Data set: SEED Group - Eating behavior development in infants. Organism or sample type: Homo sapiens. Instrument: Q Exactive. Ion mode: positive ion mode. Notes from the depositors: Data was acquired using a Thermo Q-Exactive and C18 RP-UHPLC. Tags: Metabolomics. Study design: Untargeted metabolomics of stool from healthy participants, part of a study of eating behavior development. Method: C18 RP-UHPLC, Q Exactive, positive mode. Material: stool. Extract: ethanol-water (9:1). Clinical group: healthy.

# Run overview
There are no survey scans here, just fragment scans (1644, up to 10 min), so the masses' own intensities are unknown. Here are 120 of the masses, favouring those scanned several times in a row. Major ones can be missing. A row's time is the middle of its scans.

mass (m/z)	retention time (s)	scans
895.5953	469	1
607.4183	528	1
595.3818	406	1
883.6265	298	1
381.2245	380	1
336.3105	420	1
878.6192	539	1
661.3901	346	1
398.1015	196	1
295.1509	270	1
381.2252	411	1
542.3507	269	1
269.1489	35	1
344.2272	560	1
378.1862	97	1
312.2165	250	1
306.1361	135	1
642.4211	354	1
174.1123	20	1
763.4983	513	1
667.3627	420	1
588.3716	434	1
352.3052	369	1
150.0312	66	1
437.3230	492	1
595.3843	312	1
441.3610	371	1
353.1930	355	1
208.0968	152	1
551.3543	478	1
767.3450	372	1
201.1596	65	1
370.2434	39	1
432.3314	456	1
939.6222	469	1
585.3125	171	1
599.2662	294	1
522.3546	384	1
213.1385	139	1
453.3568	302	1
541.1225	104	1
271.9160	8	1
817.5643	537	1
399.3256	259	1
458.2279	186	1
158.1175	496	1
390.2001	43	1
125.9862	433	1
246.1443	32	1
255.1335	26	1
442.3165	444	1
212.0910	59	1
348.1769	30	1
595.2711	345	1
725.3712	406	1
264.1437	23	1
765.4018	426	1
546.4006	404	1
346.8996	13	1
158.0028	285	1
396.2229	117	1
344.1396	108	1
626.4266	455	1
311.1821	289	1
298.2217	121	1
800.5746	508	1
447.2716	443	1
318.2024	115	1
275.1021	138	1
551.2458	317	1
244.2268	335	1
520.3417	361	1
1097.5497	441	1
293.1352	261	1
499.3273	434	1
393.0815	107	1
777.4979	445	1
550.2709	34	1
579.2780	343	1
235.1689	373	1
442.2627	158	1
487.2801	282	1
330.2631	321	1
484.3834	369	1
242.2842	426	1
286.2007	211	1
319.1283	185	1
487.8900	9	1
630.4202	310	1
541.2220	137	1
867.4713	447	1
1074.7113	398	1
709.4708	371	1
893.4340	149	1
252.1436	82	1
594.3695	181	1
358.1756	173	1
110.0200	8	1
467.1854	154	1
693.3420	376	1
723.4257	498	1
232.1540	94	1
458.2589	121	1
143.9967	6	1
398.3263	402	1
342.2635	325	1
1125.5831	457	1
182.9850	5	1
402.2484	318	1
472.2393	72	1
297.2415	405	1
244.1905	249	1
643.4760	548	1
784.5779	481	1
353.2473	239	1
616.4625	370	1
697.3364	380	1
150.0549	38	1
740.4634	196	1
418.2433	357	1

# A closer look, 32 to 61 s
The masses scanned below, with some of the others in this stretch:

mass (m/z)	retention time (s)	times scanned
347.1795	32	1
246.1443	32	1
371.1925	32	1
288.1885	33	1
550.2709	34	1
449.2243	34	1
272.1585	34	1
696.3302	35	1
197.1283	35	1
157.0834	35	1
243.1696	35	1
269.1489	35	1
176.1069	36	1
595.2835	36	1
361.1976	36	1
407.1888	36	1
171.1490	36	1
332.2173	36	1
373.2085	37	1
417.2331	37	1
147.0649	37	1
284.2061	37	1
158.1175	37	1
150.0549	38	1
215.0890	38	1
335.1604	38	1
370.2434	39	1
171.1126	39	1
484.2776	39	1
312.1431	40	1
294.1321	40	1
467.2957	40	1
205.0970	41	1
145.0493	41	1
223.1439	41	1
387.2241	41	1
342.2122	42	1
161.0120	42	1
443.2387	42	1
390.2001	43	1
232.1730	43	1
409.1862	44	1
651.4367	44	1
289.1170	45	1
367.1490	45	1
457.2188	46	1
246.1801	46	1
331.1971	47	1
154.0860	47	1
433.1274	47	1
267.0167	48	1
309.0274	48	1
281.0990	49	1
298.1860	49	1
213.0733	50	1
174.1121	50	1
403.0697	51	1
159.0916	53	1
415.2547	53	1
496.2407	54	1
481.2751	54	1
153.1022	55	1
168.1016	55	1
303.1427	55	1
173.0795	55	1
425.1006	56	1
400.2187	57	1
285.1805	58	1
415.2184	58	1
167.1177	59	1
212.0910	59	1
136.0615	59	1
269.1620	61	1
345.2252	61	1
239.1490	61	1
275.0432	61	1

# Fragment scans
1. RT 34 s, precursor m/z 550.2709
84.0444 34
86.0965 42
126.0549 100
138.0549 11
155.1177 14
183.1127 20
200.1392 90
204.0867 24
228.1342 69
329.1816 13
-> Ion C22H40N5O11+, likely [M+H]+ of C22H39N5O11; structure open. Estimated probability 0.99.
Candidates for C22H39N5O11 [M+H]+, with the chance of each: 8% CCC(C)C(NC(=O)C(N)CC(=O)NC1OC(CO)C(O)C(O)C1NC(C)=O)C(=O)NC(C(=O)O)C(C)O (in silico); 3% CCC(C)C(NC(=O)C(N)CC(N)=O)C(=O)NC(C(=O)O)C(C)OC1OC(CO)C(O)C(O)C1NC(C)=O (in silico); 89% not listed
Assigned peaks: 84.0444 C4H6NO+; 86.0965 C5H12N+; 126.0549 C6H8NO2+; 138.0549 C7H8NO2+; 155.1177 C8H15N2O+; 183.1127 C9H15N2O2+; 200.1392 C9H18N3O2+; 204.0867 C8H14NO5+; 228.1342 C10H18N3O3+

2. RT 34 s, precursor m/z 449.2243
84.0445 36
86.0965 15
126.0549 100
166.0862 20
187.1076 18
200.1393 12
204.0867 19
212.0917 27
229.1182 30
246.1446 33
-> Ion C18H33N4O9+, likely [M+H]+ of C18H32N4O9; structure open. Estimated probability 0.98.
Candidates for C18H32N4O9 [M+H]+, with the chance of each: 10% CC(=O)NC1C(NC(=O)CC(N)C(=O)NC(CC(C)C)C(=O)O)OC(CO)C(O)C1O (in silico); 3% CCC(C)C(NC(=O)C(N)CC(=O)NC1OC(CO)C(O)C(O)C1NC(C)=O)C(=O)O (in silico); 87% not listed
Assigned peaks: 84.0445 C4H6NO+; 86.0965 C5H12N+; 126.0549 C6H8NO2+; 166.0862 C9H12NO2+; 187.1076 C8H15N2O3+; 200.1393 C9H18N3O2+; 204.0867 C8H14NO5+; 212.0917 C10H14NO4+; 229.1182 C10H17N2O4+; 246.1446 C10H20N3O4+

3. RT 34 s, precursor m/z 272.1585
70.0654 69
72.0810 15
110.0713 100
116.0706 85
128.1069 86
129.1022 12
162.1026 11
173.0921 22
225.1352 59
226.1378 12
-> Fragments with one fitting formula: 129.1022 C6H13N2O+, 128.1069 C7H14NO+, 116.0706 C5H10NO2+, 110.0713 C5H8N3+, 72.0810 C4H10N+, 70.0654 C4H8N+. Commonly read as 110.0713 (histidine immonium), 70.0654 (proline immonium), though other structures fit.

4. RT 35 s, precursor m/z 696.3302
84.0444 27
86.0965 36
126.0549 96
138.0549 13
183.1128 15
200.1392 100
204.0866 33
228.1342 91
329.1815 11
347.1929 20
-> Ion C28H50N5O15+, likely [M+H]+ of C28H49N5O15; structure open. Estimated probability 0.79.
Candidates for C28H49N5O15 [M+H]+, with the chance of each: 12% CC(=O)NC1C(NC(=O)CC(N)C(=O)NC(CC(C)C)C(=O)NC(C(=O)O)C(C)OC2OC(C)C(O)C(O)C2O)OC(CO)C(O)C1O (in silico); 88% not listed
Assigned peaks: 84.0444 C4H6NO+; 86.0965 C5H12N+; 126.0549 C6H8NO2+; 138.0549 C7H8NO2+; 183.1128 C9H15N2O2+; 200.1392 C9H18N3O2+; 204.0866 C8H14NO5+; 228.1342 C10H18N3O3+; 347.1929 C14H27N4O6+

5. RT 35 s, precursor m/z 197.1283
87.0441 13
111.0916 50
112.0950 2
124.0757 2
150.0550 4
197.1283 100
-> Ion formula C10H17N2O2+; adduct and structure open. May be an in-source fragment. Estimated probability 1.00.
Assigned peaks: 87.0441 C4H7O2+; 111.0916 C6H11N2+ (loss of C4H6O2); 197.1283 precursor

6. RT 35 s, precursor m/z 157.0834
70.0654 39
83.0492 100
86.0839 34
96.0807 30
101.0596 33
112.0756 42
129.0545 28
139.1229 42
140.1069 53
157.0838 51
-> Fragments with one fitting formula: 112.0756 C6H10NO+, 101.0596 C5H9O2+, 83.0492 C5H7O+.

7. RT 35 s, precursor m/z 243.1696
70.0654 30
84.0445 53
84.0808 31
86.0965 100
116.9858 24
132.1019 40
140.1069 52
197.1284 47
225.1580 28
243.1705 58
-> Best ion formula, uncertain: C12H23N2O3+. Estimated probability 0.83.
Assigned peaks: 70.0654 C4H8N+; 84.0445 C4H6NO+; 84.0808 C5H10N+; 86.0965 C5H12N+; 132.1019 C6H14NO2+; 140.1069 C8H14NO+; 197.1284 C10H17N2O2+ (loss of C2H6O); 243.1705 precursor

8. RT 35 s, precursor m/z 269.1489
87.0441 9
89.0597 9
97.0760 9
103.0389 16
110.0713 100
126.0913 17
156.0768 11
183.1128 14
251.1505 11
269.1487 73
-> Fragments with one fitting formula: 126.0913 C7H12NO+, 110.0713 C5H8N3+, 103.0389 C4H7O3+, 97.0760 C5H9N2+, 89.0597 C4H9O2+, 87.0441 C4H7O2+. Commonly read as 110.0713 (histidine immonium), though other structures fit.

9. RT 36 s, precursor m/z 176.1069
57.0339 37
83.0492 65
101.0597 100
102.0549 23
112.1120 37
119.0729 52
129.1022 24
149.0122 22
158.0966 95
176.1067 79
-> Ion formula C11H14NO+; adduct and structure open. Estimated probability 0.96.
Assigned peaks: 57.0339 C3H5O+; 83.0492 C5H7O+ (loss of C6H7N); 119.0729 C8H9N+•; 158.0966 C11H12N+ (loss of H2O); 176.1067 precursor

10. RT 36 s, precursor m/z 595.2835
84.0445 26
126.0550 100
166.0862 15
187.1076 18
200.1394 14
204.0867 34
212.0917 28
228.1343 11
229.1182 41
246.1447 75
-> Ion C24H43N4O13+, likely [M+H]+ of C24H42N4O13; structure open. Estimated probability 0.87.
Assigned peaks: 84.0445 C4H6NO+; 126.0550 C6H8NO2+; 166.0862 C9H12NO2+; 187.1076 C8H15N2O3+; 200.1394 C9H18N3O2+; 204.0867 C8H14NO5+; 212.0917 C10H14NO4+; 228.1343 C10H18N3O3+; 229.1182 C10H17N2O4+; 246.1447 C10H20N3O4+

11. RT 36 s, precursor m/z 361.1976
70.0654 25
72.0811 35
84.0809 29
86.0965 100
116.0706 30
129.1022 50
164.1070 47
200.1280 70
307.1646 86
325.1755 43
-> Best ion formula, uncertain: C16H29N2O7+. Estimated probability 0.56.
Assigned peaks: 70.0654 C4H8N+; 72.0811 C4H10N+; 84.0809 C5H10N+; 86.0965 C5H12N+; 116.0706 C5H10NO2+; 129.1022 C6H13N2O+; 164.1070 C10H14NO+; 200.1280 C10H18NO3+; 307.1646 C16H23N2O4+ (loss of 3 H2O); 325.1755 C16H25N2O5+ (loss of 2 H2O)

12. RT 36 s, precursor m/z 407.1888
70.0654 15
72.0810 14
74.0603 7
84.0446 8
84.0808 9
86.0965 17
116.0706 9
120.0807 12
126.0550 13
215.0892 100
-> Fragments with one fitting formula: 126.0550 C6H8NO2+, 120.0807 C8H10N+, 116.0706 C5H10NO2+, 86.0965 C5H12N+, 84.0808 C5H10N+, 84.0446 C4H6NO+, 74.0603 C3H8NO+, 72.0810 C4H10N+, 70.0654 C4H8N+. Commonly read as 86.0965 (leucine or isoleucine immonium), though other structures fit.

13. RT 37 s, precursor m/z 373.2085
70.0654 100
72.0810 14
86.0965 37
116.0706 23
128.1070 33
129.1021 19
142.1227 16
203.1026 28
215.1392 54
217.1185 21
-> Ion C16H29N4O6+, likely [M+H]+ of C16H28N4O6; structure open. Estimated probability 0.86.
Assigned peaks: 70.0654 C4H8N+; 72.0810 C4H10N+; 86.0965 C5H12N+; 116.0706 C5H10NO2+; 128.1070 C7H14NO+; 129.1021 C6H13N2O+; 142.1227 C8H16NO+; 203.1026 C8H15N2O4+; 215.1392 C10H19N2O3+; 217.1185 C9H17N2O4+

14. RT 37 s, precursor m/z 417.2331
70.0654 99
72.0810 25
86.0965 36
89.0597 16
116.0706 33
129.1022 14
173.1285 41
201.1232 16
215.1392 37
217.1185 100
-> Ion C18H33N4O7+, likely [M+H]+ of C18H32N4O7; structure open. Estimated probability 0.92. Class: Polypeptides.
Candidates for C18H32N4O7 [M+H]+, with the chance of each: 15% CC(C)C(N)C(=O)NC(C(=O)N1CCCC1C(=O)NC(C(=O)O)C(C)O)C(C)O (in silico); 85% not listed
Assigned peaks: 70.0654 C4H8N+; 72.0810 C4H10N+; 86.0965 C5H12N+; 89.0597 C4H9O2+; 116.0706 C5H10NO2+; 129.1022 C6H13N2O+; 173.1285 C8H17N2O2+; 201.1232 C9H17N2O3+; 215.1392 C10H19N2O3+; 217.1185 C9H17N2O4+

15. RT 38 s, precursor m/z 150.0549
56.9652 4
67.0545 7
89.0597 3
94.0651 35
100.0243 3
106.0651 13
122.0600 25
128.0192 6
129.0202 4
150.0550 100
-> Ion formula C8H8NO2+; adduct and structure open. Estimated probability 1.00.
Assigned peaks: 67.0545 C5H7+ (loss of C3HNO2); 94.0651 C6H8N+ (loss of C2O2); 106.0651 C7H8N+ (loss of CO2); 122.0600 C7H8NO+ (loss of CO); 150.0550 precursor

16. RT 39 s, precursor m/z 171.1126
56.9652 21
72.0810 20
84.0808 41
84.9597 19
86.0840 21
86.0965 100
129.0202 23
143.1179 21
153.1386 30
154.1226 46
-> Ion C8H15N2O2+, likely [M+H]+ of C8H14N2O2; structure open. Estimated probability 0.79.
Assigned peaks: 72.0810 C4H10N+ (loss of C4H5NO2); 84.0808 C5H10N+ (loss of C3H5NO2); 86.0965 C5H12N+ (loss of C3H3NO2); 143.1179 C7H15N2O+ (loss of CO)

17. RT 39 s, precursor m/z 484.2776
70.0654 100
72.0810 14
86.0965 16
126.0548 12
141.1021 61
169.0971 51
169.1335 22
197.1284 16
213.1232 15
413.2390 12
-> Best ion formula, uncertain: C22H38N5O7+. A better scan would help confirm this. Estimated probability 0.73.
Candidates for C22H37N5O7 [M+H]+, with the chance of each: 10% CC(N)C(=O)NC(C(=O)NC(C(=O)N1CCCC1C(=O)N1CCCC1C(=O)O)C(C)O)C(C)C (in silico); 90% not listed
Assigned peaks: 70.0654 C4H8N+; 72.0810 C4H10N+; 86.0965 C5H12N+; 126.0548 C6H8NO2+; 141.1021 C7H13N2O+; 169.0971 C8H13N2O2+; 169.1335 C9H17N2O+; 197.1284 C10H17N2O2+; 213.1232 C10H17N2O3+; 413.2390 C19H33N4O6+ (loss of C3H5NO)

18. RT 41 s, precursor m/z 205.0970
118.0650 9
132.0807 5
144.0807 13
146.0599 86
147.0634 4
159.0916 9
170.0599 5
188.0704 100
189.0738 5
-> C11H12N2O2, seen as [M+H]+. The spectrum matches Tryptophan, NC(Cc1c[nH]c2ccccc12)C(=O)O (MSI level 2). Alternative with the same formula: O=C(O)CNCc1c[nH]c2ccccc12. (Organoheterocyclic compounds / Indoles and derivatives).
Assigned peaks: 118.0650 C8H8N+ (loss of C3H5NO2); 132.0807 C9H10N+ (loss of C2H3NO2); 144.0807 C10H10N+ (loss of CH3NO2); 146.0599 C9H8NO+ (loss of C2H5NO); 159.0916 C10H11N2+ (loss of CH2O2); 170.0599 C11H8NO+ (loss of H2O + NH3); 188.0704 C11H10NO2+ (loss of NH3)

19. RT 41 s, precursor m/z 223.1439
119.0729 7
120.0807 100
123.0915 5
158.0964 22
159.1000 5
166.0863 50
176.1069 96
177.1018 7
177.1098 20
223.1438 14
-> Ion formula C12H19N2O2+; adduct and structure open. Estimated probability 0.94.
Assigned peaks: 120.0807 C8H10N+; 123.0915 C7H11N2+; 158.0964 C11H12N+; 166.0863 C9H12NO2+ (loss of C3H7N); 176.1069 C11H14NO+ (loss of CH5NO); 177.1018 C10H13N2O+ (loss of C2H6O); 223.1438 precursor

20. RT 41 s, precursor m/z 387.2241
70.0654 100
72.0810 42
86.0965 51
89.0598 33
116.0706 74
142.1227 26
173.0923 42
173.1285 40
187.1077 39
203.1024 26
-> Ion C17H31N4O6+, likely [M+H]+ of C17H30N4O6; structure open. Estimated probability 0.96.
Assigned peaks: 70.0654 C4H8N+; 72.0810 C4H10N+; 86.0965 C5H12N+; 89.0598 C4H9O2+; 116.0706 C5H10NO2+; 142.1227 C8H16NO+; 173.0923 C7H13N2O3+; 173.1285 C8H17N2O2+; 187.1077 C8H15N2O3+; 203.1024 C8H15N2O4+

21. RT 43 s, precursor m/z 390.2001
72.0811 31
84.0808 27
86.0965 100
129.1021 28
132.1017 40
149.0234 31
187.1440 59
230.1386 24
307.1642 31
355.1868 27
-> Fragments with one fitting formula: 132.1017 C6H14NO2+, 129.1021 C6H13N2O+, 86.0965 C5H12N+, 84.0808 C5H10N+, 72.0811 C4H10N+. Commonly read as 84.0808 (lysine or pipecolate immonium), though other structures fit.

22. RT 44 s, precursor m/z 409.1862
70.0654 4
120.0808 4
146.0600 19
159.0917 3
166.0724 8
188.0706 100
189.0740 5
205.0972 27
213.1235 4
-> Comes out with scan 18, and together they fit one molecule, C11H12N2O2, as [M+H]+ there and [2M+H]+ here. [2M+H]+ of Tryptophan (C11H12N2O2); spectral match. NC(Cc1c[nH]c2ccccc12)C(=O)O. Belongs to Organoheterocyclic compounds > Indoles and derivatives.
Assigned peaks: 146.0600 C9H8NO+; 159.0917 C10H11N2+ tryptophan immonium; 188.0706 C11H10NO2+ from *C(Cc1c[nH]c2ccccc12)C(=O)O; 205.0972 C11H13N2O2+

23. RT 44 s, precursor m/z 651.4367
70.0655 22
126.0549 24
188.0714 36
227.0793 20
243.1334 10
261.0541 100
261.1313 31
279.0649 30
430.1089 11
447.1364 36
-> Fragments with one fitting formula: 126.0549 C6H8NO2+, 70.0655 C4H8N+. Commonly read as 70.0655 (proline immonium), though other structures fit.

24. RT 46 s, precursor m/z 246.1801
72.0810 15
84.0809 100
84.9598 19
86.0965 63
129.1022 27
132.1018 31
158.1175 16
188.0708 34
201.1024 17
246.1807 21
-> Tentatively Lysylvaline, CC(C)C(NC(=O)C(N)CCCCN)C(=O)O or a related isomer (C11H23N3O3, [M+H]+). Estimated probability 0.63. Class: Carboxylic acids and derivatives.
Candidates for C11H23N3O3 [M+H]+, with the chance of each: 23% Lysylvaline, CC(C)C(NC(=O)C(N)CCCCN)C(=O)O; 77% not listed
Assigned peaks: 72.0810 C4H10N+; 84.0809 C5H10N+; 86.0965 C5H12N+; 129.1022 C6H13N2O+; 132.1018 C6H14NO2+; 158.1175 C8H16NO2+ (loss of C3H8N2O); 246.1807 precursor

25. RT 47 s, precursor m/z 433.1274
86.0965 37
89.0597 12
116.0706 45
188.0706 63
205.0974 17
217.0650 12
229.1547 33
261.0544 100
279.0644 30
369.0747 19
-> Tentative formulas, best first: C17H25N2O9S+ 0.71. If C17H25N2O9S+: assigned ions: 369.0747 C15H17N2O7S+, 279.0644 C9H15N2O6S+, 261.0544 C9H13N2O5S+, 229.1547 C11H21N2O3+, 205.0974 C11H13N2O2+, 188.0706 C11H10NO2+, 116.0706 C5H10NO2+, 89.0597 C4H9O2+, 86.0965 C5H12N+.

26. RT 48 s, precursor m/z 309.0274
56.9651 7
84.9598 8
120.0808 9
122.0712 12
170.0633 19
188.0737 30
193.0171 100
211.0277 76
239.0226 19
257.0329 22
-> Likely metal adduct ion. Estimated probability 0.52.

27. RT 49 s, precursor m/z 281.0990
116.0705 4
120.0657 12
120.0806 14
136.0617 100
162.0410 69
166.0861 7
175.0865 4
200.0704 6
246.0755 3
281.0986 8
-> Ion C10H13N6O4+, likely [M+H]+ of C10H12N6O4; structure open. Estimated probability 0.99.
Candidates for C10H12N6O4 [M+H]+, with the chance of each: 47% 3-hydroxy-2-(7H-purin-6-ylcarbamoylamino)butanoic acid, CC(O)C(NC(=O)Nc1ncnc2nc[nH]c12)C(=O)O; 53% not listed
Assigned peaks: 120.0657 C4H10NO3+; 136.0617 C5H6N5+; 162.0410 C6H4N5O+; 281.0986 precursor

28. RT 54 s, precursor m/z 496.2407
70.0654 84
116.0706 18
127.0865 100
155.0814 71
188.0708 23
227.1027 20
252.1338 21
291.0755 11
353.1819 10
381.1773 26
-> Ion C22H34N5O8+, likely [M+H]+ of C22H33N5O8; structure open. Estimated probability 0.94. Class: Polypeptides.
Candidates for C22H33N5O8 [M+H]+, with the chance of each: 20% NCC(=O)N1CCCC1C(=O)N1CCCC1C(=O)NC(CCC(=O)O)C(=O)N1CCCC1C(=O)O (in silico); 80% not listed
Assigned peaks: 70.0654 C4H8N+; 116.0706 C5H10NO2+; 127.0865 C6H11N2O+; 155.0814 C7H11N2O2+; 188.0708 C11H10NO2+; 227.1027 C10H15N2O4+; 252.1338 C12H18N3O3+; 353.1819 C16H25N4O5+; 381.1773 C17H25N4O6+

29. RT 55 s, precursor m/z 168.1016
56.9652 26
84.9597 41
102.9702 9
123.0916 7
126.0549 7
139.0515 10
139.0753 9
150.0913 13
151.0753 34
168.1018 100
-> Ion C9H14NO2+, likely [M+H]+ of C9H13NO2; structure open.

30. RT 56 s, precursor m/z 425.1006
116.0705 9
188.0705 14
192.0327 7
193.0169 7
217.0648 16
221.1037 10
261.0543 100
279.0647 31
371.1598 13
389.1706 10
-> Tentative formulas, best first: C18H21N2O8S+ 0.64. If right, neutral C18H20N2O8S, [M+H]+. If C18H21N2O8S+: peaks explained: 193.0169 C6H9O5S+, 192.0327 C6H10NO4S+, 188.0705 C11H10NO2+, 116.0705 C5H10NO2+.

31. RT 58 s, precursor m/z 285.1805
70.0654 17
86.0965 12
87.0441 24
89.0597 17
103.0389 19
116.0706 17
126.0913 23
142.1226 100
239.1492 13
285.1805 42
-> Ion C14H25N2O4+, likely [M+H]+ of C14H24N2O4; structure open. Estimated probability 0.97. Class: Carboxylic acids and derivatives.
Assigned peaks: 70.0654 C4H8N+; 86.0965 C5H12N+; 87.0441 C4H7O2+; 103.0389 C4H7O3+; 116.0706 C5H10NO2+; 126.0913 C7H12NO+; 142.1226 C8H16NO+; 285.1805 precursor

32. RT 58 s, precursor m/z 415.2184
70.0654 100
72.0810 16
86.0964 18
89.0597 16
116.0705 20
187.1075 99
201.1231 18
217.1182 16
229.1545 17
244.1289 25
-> Ion C18H31N4O7+, likely [M+H]+ of C18H30N4O7; structure open. Estimated probability 0.91.
Assigned peaks: 70.0654 C4H8N+; 72.0810 C4H10N+; 86.0964 C5H12N+; 89.0597 C4H9O2+; 116.0705 C5H10NO2+; 187.1075 C8H15N2O3+; 201.1231 C9H17N2O3+; 217.1182 C9H17N2O4+; 229.1545 C11H21N2O3+; 244.1289 C10H18N3O4+

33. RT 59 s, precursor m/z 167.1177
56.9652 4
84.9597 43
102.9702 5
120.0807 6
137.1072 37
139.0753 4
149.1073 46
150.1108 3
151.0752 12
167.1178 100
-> Ion formula C9H15N2O+; adduct and structure open. Estimated probability 0.99.
Assigned peaks: 120.0807 C8H10N+ (loss of CH5NO); 137.1072 C8H13N2+ (loss of CH2O); 149.1073 C9H13N2+ (loss of H2O); 167.1178 precursor

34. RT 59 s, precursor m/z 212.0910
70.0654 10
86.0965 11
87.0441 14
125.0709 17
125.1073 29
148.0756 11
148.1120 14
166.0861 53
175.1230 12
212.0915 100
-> Best ion formula, uncertain: C10H14NO4+.

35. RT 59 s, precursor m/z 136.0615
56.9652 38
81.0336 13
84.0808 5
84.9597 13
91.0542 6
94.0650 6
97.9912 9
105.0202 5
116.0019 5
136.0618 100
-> Best ion formula, uncertain: C5H6N5+.

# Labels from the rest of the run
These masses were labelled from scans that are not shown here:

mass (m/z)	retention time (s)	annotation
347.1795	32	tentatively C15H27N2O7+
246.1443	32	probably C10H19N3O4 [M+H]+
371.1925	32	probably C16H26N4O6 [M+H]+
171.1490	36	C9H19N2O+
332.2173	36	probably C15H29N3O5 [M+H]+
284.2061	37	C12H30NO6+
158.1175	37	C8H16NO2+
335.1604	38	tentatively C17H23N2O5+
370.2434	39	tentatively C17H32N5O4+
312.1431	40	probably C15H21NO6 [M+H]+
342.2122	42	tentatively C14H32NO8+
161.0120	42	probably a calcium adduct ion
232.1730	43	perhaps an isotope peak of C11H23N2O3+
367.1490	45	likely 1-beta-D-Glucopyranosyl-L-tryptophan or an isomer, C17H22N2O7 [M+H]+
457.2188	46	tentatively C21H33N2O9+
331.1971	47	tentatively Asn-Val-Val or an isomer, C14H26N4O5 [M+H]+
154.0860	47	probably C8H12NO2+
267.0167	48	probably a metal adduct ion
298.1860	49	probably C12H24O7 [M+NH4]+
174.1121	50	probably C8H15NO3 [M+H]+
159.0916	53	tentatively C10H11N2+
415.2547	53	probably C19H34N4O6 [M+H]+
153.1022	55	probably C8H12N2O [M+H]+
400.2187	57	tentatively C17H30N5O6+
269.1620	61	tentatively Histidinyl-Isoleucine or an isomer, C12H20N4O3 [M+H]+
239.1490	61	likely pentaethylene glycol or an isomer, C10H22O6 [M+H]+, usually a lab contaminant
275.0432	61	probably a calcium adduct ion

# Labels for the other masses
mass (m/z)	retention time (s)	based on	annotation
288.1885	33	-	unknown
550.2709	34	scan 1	probably C22H39N5O11 [M+H]+
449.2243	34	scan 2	probably C18H32N4O9 [M+H]+
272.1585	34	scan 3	unknown
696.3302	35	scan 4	probably C28H49N5O15 [M+H]+
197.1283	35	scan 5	C10H17N2O2+
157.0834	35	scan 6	unknown
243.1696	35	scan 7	tentatively C12H23N2O3+
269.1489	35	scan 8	unknown
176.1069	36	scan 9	C11H14NO+
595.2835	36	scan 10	probably C24H42N4O13 [M+H]+
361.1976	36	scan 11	tentatively C16H29N2O7+
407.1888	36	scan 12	unknown
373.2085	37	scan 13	probably C16H28N4O6 [M+H]+
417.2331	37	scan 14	probably C18H32N4O7 [M+H]+
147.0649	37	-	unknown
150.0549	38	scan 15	C8H8NO2+
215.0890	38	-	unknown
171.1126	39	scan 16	probably C8H14N2O2 [M+H]+
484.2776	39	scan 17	tentatively C22H38N5O7+
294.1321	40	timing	probably [M+H-H2O]+ of the molecule that gives 312.1431 (C15H21NO6)
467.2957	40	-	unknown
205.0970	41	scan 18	putatively Tryptophan or an isomer, C11H12N2O2 [M+H]+
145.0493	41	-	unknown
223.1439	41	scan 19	C12H19N2O2+
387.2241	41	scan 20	probably C17H30N4O6 [M+H]+
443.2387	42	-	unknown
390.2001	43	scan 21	unknown
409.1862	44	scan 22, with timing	probably [2M+H]+ of the molecule that gives 205.0970 (putatively Tryptophan or an isomer)
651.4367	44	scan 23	unknown
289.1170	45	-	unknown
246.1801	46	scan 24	tentatively Lysylvaline or an isomer, C11H23N3O3 [M+H]+
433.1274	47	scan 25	unknown
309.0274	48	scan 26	probably a metal adduct ion
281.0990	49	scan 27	probably C10H12N6O4 [M+H]+
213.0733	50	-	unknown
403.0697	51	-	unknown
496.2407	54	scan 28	probably C22H33N5O8 [M+H]+
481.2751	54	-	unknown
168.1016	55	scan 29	probably C9H13NO2 [M+H]+
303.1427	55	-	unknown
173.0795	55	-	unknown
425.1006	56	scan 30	unknown
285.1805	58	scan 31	probably C14H24N2O4 [M+H]+
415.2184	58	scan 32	probably C18H30N4O7 [M+H]+
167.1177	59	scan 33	C9H15N2O+
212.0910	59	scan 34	tentatively C10H14NO4+
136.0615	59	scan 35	tentatively C5H6N5+
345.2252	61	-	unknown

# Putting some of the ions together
- At 40 s, 2 masses probably come from one molecule, C15H21NO6: 312.1431 [M+H]+ and 294.1321 [M+H-H2O]+.
- At 41 s, 2 masses probably come from one molecule, putatively Tryptophan or an isomer (C11H12N2O2): 205.0970 [M+H]+ and 409.1862 [2M+H]+.